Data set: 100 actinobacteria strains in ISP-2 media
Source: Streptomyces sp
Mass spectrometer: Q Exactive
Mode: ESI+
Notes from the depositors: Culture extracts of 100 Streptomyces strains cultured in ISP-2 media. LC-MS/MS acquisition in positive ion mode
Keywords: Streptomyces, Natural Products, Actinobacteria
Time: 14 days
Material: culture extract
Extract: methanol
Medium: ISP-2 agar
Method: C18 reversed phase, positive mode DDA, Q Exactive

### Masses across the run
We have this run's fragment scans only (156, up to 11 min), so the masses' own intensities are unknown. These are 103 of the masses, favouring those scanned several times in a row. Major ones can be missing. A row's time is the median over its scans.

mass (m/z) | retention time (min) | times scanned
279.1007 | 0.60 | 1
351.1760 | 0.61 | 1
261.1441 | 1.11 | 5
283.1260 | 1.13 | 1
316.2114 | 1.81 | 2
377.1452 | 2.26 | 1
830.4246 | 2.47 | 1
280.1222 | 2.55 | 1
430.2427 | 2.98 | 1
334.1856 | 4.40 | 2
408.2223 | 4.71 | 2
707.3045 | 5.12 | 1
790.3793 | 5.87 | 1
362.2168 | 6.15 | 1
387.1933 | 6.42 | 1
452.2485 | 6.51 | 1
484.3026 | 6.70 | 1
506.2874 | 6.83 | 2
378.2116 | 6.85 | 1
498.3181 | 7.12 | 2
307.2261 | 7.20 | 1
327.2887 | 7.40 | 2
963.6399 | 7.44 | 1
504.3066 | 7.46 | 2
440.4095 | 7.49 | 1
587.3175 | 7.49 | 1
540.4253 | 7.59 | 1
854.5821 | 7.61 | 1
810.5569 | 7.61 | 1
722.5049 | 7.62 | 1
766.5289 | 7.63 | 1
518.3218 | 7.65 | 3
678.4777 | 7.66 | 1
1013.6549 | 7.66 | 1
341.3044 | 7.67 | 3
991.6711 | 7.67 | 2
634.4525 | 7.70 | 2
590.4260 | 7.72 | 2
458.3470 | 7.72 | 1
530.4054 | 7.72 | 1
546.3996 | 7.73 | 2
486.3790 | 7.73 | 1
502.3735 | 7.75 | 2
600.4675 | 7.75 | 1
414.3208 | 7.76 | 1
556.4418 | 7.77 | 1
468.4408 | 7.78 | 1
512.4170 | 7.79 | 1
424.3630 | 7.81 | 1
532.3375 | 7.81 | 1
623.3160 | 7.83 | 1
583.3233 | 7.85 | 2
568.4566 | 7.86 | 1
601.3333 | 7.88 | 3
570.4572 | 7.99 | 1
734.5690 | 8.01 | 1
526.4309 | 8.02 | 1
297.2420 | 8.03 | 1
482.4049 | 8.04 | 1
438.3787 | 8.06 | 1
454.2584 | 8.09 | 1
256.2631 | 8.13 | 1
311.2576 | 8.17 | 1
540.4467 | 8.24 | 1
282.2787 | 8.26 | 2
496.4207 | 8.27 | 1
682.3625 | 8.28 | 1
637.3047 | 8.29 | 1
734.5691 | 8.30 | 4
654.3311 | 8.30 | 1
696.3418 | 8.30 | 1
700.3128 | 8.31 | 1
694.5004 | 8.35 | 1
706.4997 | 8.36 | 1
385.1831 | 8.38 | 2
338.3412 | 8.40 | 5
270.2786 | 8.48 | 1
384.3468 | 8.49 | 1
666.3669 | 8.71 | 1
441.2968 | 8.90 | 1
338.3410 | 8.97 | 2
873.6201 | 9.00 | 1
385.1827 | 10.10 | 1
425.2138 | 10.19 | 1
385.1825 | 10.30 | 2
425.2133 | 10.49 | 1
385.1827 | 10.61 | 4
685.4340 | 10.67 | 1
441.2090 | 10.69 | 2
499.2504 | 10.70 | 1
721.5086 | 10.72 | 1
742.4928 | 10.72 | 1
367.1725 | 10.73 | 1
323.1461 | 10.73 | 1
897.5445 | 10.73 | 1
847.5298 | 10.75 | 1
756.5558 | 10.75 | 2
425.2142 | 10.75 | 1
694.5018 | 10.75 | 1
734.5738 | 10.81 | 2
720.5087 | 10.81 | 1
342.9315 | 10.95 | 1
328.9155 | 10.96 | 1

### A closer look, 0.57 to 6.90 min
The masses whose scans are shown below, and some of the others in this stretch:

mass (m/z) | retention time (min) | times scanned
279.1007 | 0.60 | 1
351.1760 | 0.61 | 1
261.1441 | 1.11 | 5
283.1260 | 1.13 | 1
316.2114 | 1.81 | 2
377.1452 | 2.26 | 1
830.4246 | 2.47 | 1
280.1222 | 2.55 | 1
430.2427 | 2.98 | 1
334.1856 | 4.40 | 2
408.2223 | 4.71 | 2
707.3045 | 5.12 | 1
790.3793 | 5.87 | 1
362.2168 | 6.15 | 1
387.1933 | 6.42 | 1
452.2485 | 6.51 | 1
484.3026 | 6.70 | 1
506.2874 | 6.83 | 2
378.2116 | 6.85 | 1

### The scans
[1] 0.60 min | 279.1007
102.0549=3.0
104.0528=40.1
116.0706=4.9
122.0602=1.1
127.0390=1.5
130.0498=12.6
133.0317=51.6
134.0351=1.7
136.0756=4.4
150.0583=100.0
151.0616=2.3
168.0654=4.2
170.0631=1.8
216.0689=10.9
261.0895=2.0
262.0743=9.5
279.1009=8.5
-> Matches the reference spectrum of gamma-Glutamylmethionine. Formula C10H18N2O5S, ion [M+H]+, structure CSCCC(N=C(O)CCC(N)C(=O)O)C(=O)O. Stereochemistry is not determined.
Assigned peaks: m/z 279.1009 C10H19N2O5S+ (precursor); m/z 262.0743 C10H16NO5S+; m/z 261.0895 C10H17N2O4S+; m/z 216.0689 C9H14NO3S+; m/z 170.0631 C8H12NOS+; m/z 168.0654 C8H10NO3+; m/z 150.0583 C5H12NO2S+; m/z 133.0317 C5H9O2S+ from *C(CCSC)C(=O)O; m/z 130.0498 C5H8NO3+; m/z 122.0602 C7H8NO+; m/z 104.0528 C4H10NS+; m/z 102.0549 C4H8NO2+ from *CCC(N)C(=O)O

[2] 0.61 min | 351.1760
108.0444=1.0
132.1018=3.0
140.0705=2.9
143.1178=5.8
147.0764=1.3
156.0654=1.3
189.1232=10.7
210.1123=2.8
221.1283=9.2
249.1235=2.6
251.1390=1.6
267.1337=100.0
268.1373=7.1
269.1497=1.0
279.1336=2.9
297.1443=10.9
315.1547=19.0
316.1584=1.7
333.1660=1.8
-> Ion C14H27N2O8+, likely [M+H]+ of C14H26N2O8; structure open. Confidence 0.97.
Assigned peaks: m/z 315.1547 C14H23N2O6+; m/z 297.1443 C14H21N2O5+; m/z 267.1337 C13H19N2O4+; m/z 221.1283 C12H17N2O2+; m/z 189.1232 C8H17N2O3+; m/z 143.1178 C7H15N2O+

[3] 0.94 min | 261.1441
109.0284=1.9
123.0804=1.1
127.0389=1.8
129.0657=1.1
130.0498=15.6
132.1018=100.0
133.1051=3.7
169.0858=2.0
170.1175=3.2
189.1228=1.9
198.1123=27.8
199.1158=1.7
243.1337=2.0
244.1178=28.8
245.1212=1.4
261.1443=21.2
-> Tentatively gamma-Glutamylleucine, CC(C)CC(NC(=O)CCC(N)C(=O)O)C(=O)O or a related isomer (C11H20N2O5, [M+H]+). Confidence 0.67.
Assigned peaks: m/z 261.1443 C11H21N2O5+ (precursor); m/z 244.1178 C11H18NO5+; m/z 198.1123 C10H16NO3+; m/z 132.1018 C6H14NO2+; m/z 130.0498 C5H8NO3+

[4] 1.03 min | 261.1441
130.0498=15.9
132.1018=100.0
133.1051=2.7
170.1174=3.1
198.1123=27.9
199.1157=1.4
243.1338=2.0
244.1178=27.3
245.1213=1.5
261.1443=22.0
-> Tentatively gamma-Glutamylleucine, CC(C)CC(NC(=O)CCC(N)C(=O)O)C(=O)O or a related isomer (C11H20N2O5, [M+H]+). Confidence 0.67.
Assigned peaks: m/z 261.1443 C11H21N2O5+ (precursor); m/z 244.1178 C11H18NO5+; m/z 198.1123 C10H16NO3+; m/z 132.1018 C6H14NO2+; m/z 130.0498 C5H8NO3+

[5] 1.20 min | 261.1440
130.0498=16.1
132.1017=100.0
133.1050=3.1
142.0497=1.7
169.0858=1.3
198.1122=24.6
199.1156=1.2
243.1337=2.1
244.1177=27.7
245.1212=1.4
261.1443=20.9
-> Tentatively gamma-Glutamylleucine, CC(C)CC(NC(=O)CCC(N)C(=O)O)C(=O)O or a related isomer (C11H20N2O5, [M+H]+). Confidence 0.67.
Assigned peaks: m/z 261.1443 C11H21N2O5+ (precursor); m/z 244.1177 C11H18NO5+; m/z 198.1122 C10H16NO3+; m/z 132.1017 C6H14NO2+; m/z 130.0498 C5H8NO3+

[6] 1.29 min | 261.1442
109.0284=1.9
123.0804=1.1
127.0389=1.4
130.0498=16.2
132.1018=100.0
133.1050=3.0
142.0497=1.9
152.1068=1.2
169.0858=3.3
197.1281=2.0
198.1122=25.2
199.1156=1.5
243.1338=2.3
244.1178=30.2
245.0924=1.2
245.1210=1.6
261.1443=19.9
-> Tentatively gamma-Glutamylleucine, CC(C)CC(NC(=O)CCC(N)C(=O)O)C(=O)O or a related isomer (C11H20N2O5, [M+H]+). Confidence 0.67.
Assigned peaks: m/z 261.1443 C11H21N2O5+ (precursor); m/z 244.1178 C11H18NO5+; m/z 198.1122 C10H16NO3+; m/z 132.1018 C6H14NO2+; m/z 130.0498 C5H8NO3+

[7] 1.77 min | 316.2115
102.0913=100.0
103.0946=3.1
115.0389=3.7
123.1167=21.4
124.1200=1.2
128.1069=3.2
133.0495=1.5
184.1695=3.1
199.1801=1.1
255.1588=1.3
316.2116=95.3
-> Ion C16H30NO5+, likely [M+H]+ of C16H29NO5; structure open. Confidence 0.91.
Assigned peaks: m/z 316.2116 C16H30NO5+ (precursor); m/z 123.1167 C9H15+; m/z 102.0913 C5H12NO+
Structure candidates for C16H29NO5 [M+H]+, most likely first: COC(=O)CCC(=O)OCCN1C(C)(C)CC(O)CC1(C)C 0.11; CC1(C)CC(OC(=O)CCCC(=O)O)CC(C)(C)N1CCO (in silico) 0.03; COC(=O)CCC(=O)OC1CC(C)(C)N(CCO)C(C)(C)C1 (in silico) 0.03; something else 0.83

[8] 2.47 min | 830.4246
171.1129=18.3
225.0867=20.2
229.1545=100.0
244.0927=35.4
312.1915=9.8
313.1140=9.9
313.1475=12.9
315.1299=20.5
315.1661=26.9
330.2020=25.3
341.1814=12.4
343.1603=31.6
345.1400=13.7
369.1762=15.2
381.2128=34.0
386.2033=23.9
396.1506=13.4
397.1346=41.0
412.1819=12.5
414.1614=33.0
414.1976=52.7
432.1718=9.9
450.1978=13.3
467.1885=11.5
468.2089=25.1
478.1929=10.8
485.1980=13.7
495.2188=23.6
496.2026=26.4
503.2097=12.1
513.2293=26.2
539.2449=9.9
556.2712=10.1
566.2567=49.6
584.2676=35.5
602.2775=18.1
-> Small ions: 171.1129 C8H15N2O2+.

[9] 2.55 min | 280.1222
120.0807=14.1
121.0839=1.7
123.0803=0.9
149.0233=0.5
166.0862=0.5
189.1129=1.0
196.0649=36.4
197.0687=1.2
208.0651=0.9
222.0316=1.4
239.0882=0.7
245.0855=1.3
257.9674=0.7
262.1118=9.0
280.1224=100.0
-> Ion C12H18N5OS+, likely [M+H]+ of C12H17N5OS; structure open. Confidence 0.90.
Assigned peaks: m/z 280.1224 C12H18N5OS+ (precursor); m/z 262.1118 C12H16N5S+; m/z 196.0649 C7H10N5S+; m/z 120.0807 C8H10N+
Structure candidates for C12H17N5OS [M+H]+, most likely first: CSc1nc(NCC=C(C)CO)c2c(ncn2C)n1 0.41; CSc1nc(N(C)CC=C(C)CO)c2[nH]cnc2n1 (in silico) 0.06; something else 0.53

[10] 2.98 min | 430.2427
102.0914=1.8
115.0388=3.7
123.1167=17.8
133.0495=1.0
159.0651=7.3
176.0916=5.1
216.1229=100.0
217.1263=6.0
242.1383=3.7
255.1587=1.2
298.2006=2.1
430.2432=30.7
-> [M+H]+ of C21H35NO8, probably COC(=O)CCC(=O)OCCN1C(C)(C)CC(OC(=O)CCC(=O)OC)CC1(C)C. Confidence 0.77.
Assigned peaks: m/z 430.2432 C21H36NO8+ (precursor); m/z 216.1229 C10H18NO4+; m/z 176.0916 C7H14NO4+; m/z 159.0651 C7H11O4+ from *CCOC(=O)CCC(=O)OC; m/z 123.1167 C9H15+
Structure candidates for C21H35NO8 [M+H]+, most likely first: COC(=O)CCC(=O)OCCN1C(C)(C)CC(OC(=O)CCC(=O)OC)CC1(C)C 0.77; something else 0.23

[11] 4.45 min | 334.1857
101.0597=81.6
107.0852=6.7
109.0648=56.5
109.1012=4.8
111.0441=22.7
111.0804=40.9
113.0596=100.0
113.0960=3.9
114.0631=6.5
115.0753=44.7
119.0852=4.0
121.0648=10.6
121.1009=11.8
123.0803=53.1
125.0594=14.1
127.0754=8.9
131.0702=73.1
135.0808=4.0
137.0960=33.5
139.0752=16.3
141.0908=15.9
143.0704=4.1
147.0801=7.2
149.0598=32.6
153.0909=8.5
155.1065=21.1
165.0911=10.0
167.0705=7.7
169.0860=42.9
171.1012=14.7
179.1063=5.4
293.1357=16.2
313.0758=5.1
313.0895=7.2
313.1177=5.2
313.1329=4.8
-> Ion C15H28NO7+, likely [M+NH4]+ of C15H24O7; structure open. Confidence 0.87.
Assigned peaks: m/z 179.1063 C11H15O2+; m/z 171.1012 C9H15O3+; m/z 169.0860 C9H13O3+; m/z 167.0705 C9H11O3+; m/z 165.0911 C10H13O2+; m/z 155.1065 C9H15O2+; m/z 153.0909 C9H13O2+; m/z 149.0598 C9H9O2+; m/z 147.0801 C10H11O+; m/z 143.0704 C7H11O3+; m/z 141.0908 C8H13O2+; m/z 139.0752 C8H11O2+; m/z 137.0960 C9H13O+; m/z 131.0702 C6H11O3+; m/z 127.0754 C7H11O2+; m/z 125.0594 C7H9O2+; m/z 123.0803 C8H11O+; m/z 121.1009 C9H13+; m/z 121.0648 C8H9O+; m/z 115.0753 C6H11O2+; m/z 113.0596 C6H9O2+; m/z 111.0804 C7H11O+; m/z 111.0441 C6H7O2+; m/z 109.1012 C8H13+; m/z 109.0648 C7H9O+; m/z 107.0852 C8H11+; m/z 101.0597 C5H9O2+

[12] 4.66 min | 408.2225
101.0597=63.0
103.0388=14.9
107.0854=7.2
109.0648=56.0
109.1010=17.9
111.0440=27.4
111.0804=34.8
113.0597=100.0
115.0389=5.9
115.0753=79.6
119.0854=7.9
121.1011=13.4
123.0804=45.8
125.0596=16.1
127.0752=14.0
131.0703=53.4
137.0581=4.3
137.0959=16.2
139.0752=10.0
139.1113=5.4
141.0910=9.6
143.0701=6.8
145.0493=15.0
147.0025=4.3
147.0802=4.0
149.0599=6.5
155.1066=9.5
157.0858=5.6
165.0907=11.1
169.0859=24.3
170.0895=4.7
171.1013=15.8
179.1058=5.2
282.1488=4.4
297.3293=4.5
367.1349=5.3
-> Ion C18H34NO9+, likely [M+NH4]+ of C18H30O9; structure open. Confidence 0.76.
Assigned peaks: m/z 179.1058 C11H15O2+; m/z 171.1013 C9H15O3+; m/z 169.0859 C9H13O3+; m/z 165.0907 C10H13O2+; m/z 157.0858 C8H13O3+; m/z 155.1066 C9H15O2+; m/z 149.0599 C9H9O2+; m/z 145.0493 C6H9O4+; m/z 143.0701 C7H11O3+; m/z 141.0910 C8H13O2+; m/z 139.1113 C9H15O+; m/z 139.0752 C8H11O2+; m/z 137.0959 C9H13O+; m/z 131.0703 C6H11O3+; m/z 127.0752 C7H11O2+; m/z 125.0596 C7H9O2+; m/z 123.0804 C8H11O+; m/z 121.1011 C9H13+; m/z 119.0854 C9H11+; m/z 115.0753 C6H11O2+; m/z 115.0389 C5H7O3+; m/z 113.0597 C6H9O2+; m/z 111.0804 C7H11O+; m/z 111.0440 C6H7O2+; m/z 109.1010 C8H13+; m/z 109.0648 C7H9O+; m/z 107.0854 C8H11+; m/z 103.0388 C4H7O3+; m/z 101.0597 C5H9O2+

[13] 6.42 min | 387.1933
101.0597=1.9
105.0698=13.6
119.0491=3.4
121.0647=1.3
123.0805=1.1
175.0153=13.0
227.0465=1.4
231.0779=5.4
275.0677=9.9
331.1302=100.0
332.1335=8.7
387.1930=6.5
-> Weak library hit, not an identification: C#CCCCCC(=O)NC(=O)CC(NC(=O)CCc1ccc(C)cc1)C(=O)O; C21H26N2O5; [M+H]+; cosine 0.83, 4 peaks. Ranked ion formulas (unconfirmed): C19H32O6P+, score 0.32. Mass differences fit C4H8 to 331.1302. Small ions: 105.0698 C8H9+.

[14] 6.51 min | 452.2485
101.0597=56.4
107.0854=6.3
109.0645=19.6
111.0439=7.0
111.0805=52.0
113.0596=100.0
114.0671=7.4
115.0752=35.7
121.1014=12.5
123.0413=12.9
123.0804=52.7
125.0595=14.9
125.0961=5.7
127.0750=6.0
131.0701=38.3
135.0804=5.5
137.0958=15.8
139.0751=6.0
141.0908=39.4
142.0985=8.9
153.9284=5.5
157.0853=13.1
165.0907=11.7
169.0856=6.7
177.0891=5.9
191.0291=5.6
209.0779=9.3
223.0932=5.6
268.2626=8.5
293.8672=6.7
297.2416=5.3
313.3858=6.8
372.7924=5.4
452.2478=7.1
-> Tentative composition C20H38NO10+. Confidence 0.55.
Assigned peaks: m/z 452.2478 C20H38NO10+ (precursor); m/z 297.2416 C18H33O3+; m/z 268.2626 C17H34NO+; m/z 169.0856 C9H13O3+; m/z 165.0907 C10H13O2+; m/z 157.0853 C8H13O3+; m/z 141.0908 C8H13O2+; m/z 139.0751 C8H11O2+; m/z 137.0958 C9H13O+; m/z 135.0804 C9H11O+; m/z 131.0701 C6H11O3+; m/z 127.0750 C7H11O2+; m/z 125.0961 C8H13O+; m/z 125.0595 C7H9O2+; m/z 123.0804 C8H11O+; m/z 121.1014 C9H13+; m/z 115.0752 C6H11O2+; m/z 113.0596 C6H9O2+; m/z 111.0805 C7H11O+; m/z 111.0439 C6H7O2+; m/z 109.0645 C7H9O+; m/z 107.0854 C8H11+; m/z 101.0597 C5H9O2+

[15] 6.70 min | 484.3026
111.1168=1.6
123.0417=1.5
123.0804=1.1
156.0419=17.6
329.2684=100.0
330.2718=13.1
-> Ion C22H47NO8P+, likely [M+H]+ of C22H46NO8P; structure open. Confidence 0.76. Class: Glycerophospholipids.
Assigned peaks: m/z 329.2684 C19H37O4+; m/z 156.0419 C3H11NO4P+

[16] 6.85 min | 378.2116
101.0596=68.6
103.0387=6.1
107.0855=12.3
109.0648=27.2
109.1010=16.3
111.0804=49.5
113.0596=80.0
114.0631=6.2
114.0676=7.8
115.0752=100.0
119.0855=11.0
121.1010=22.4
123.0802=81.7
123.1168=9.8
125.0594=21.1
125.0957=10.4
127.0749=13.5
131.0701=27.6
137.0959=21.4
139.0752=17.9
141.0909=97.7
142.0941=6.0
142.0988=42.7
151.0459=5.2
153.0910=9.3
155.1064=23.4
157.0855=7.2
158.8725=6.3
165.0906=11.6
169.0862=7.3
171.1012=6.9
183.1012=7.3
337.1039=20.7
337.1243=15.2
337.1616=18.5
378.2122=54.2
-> Tentative composition C17H32NO8+. Confidence 0.58.
Assigned peaks: m/z 378.2122 C17H32NO8+ (precursor); m/z 183.1012 C10H15O3+; m/z 171.1012 C9H15O3+; m/z 169.0862 C9H13O3+; m/z 165.0906 C10H13O2+; m/z 157.0855 C8H13O3+; m/z 155.1064 C9H15O2+; m/z 153.0910 C9H13O2+; m/z 141.0909 C8H13O2+; m/z 139.0752 C8H11O2+; m/z 137.0959 C9H13O+; m/z 131.0701 C6H11O3+; m/z 127.0749 C7H11O2+; m/z 125.0957 C8H13O+; m/z 125.0594 C7H9O2+; m/z 123.1168 C9H15+; m/z 123.0802 C8H11O+; m/z 121.1010 C9H13+; m/z 119.0855 C9H11+; m/z 115.0752 C6H11O2+; m/z 113.0596 C6H9O2+; m/z 111.0804 C7H11O+; m/z 109.1010 C8H13+; m/z 109.0648 C7H9O+; m/z 107.0855 C8H11+; m/z 103.0387 C4H7O3+; m/z 101.0596 C5H9O2+

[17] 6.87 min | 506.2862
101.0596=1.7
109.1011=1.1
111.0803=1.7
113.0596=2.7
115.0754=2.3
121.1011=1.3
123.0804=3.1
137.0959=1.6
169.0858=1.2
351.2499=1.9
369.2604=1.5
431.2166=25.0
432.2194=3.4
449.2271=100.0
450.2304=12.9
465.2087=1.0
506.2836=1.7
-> A weak lead: LPE 17:0;O, C22H46NO8P, [M+Na]+. A better scan would help confirm this. Confidence 0.62.
Assigned peaks: m/z 506.2836 C22H46NNaO8P+ (precursor); m/z 449.2271 C19H39NaO8P+; m/z 431.2166 C19H37NaO7P+

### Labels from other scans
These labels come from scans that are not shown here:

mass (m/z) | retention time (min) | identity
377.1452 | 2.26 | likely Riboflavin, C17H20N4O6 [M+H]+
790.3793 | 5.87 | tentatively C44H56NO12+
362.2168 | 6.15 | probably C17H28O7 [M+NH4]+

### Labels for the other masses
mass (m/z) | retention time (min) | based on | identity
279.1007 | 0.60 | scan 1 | putatively gamma-Glutamylmethionine, C10H18N2O5S [M+H]+
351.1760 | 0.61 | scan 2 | probably C14H26N2O8 [M+H]+
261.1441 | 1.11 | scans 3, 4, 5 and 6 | tentatively gamma-Glutamylleucine or an isomer, C11H20N2O5 [M+H]+
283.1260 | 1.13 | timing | probably [M+Na]+ of the molecule that gives 261.1441 (tentatively gamma-Glutamylleucine or an isomer)
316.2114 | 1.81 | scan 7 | probably C16H29NO5 [M+H]+
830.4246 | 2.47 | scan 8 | unlabelled
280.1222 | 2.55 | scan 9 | probably C12H17N5OS [M+H]+
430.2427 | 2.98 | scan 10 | likely COC(=O)CCC(=O)OCCN1C(C)(C)CC(OC(=O)CCC(=O)OC)CC1(C)C, C21H35NO8 [M+H]+, usually a lab contaminant
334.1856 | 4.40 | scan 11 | probably C15H24O7 [M+NH4]+
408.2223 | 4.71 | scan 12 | probably C18H30O9 [M+NH4]+
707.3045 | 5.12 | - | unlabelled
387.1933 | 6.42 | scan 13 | unlabelled
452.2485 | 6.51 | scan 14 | tentatively C20H38NO10+
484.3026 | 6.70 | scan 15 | probably C22H46NO8P [M+H]+
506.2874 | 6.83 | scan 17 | tentatively LPE 17:0;O, C22H46NO8P [M+Na]+
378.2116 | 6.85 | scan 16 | tentatively C17H32NO8+

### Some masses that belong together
- At 1.11 min, 2 masses probably come from one molecule, tentatively gamma-Glutamylleucine or an isomer (C11H20N2O5): 261.1441 [M+H]+ and 283.1260 [M+Na]+.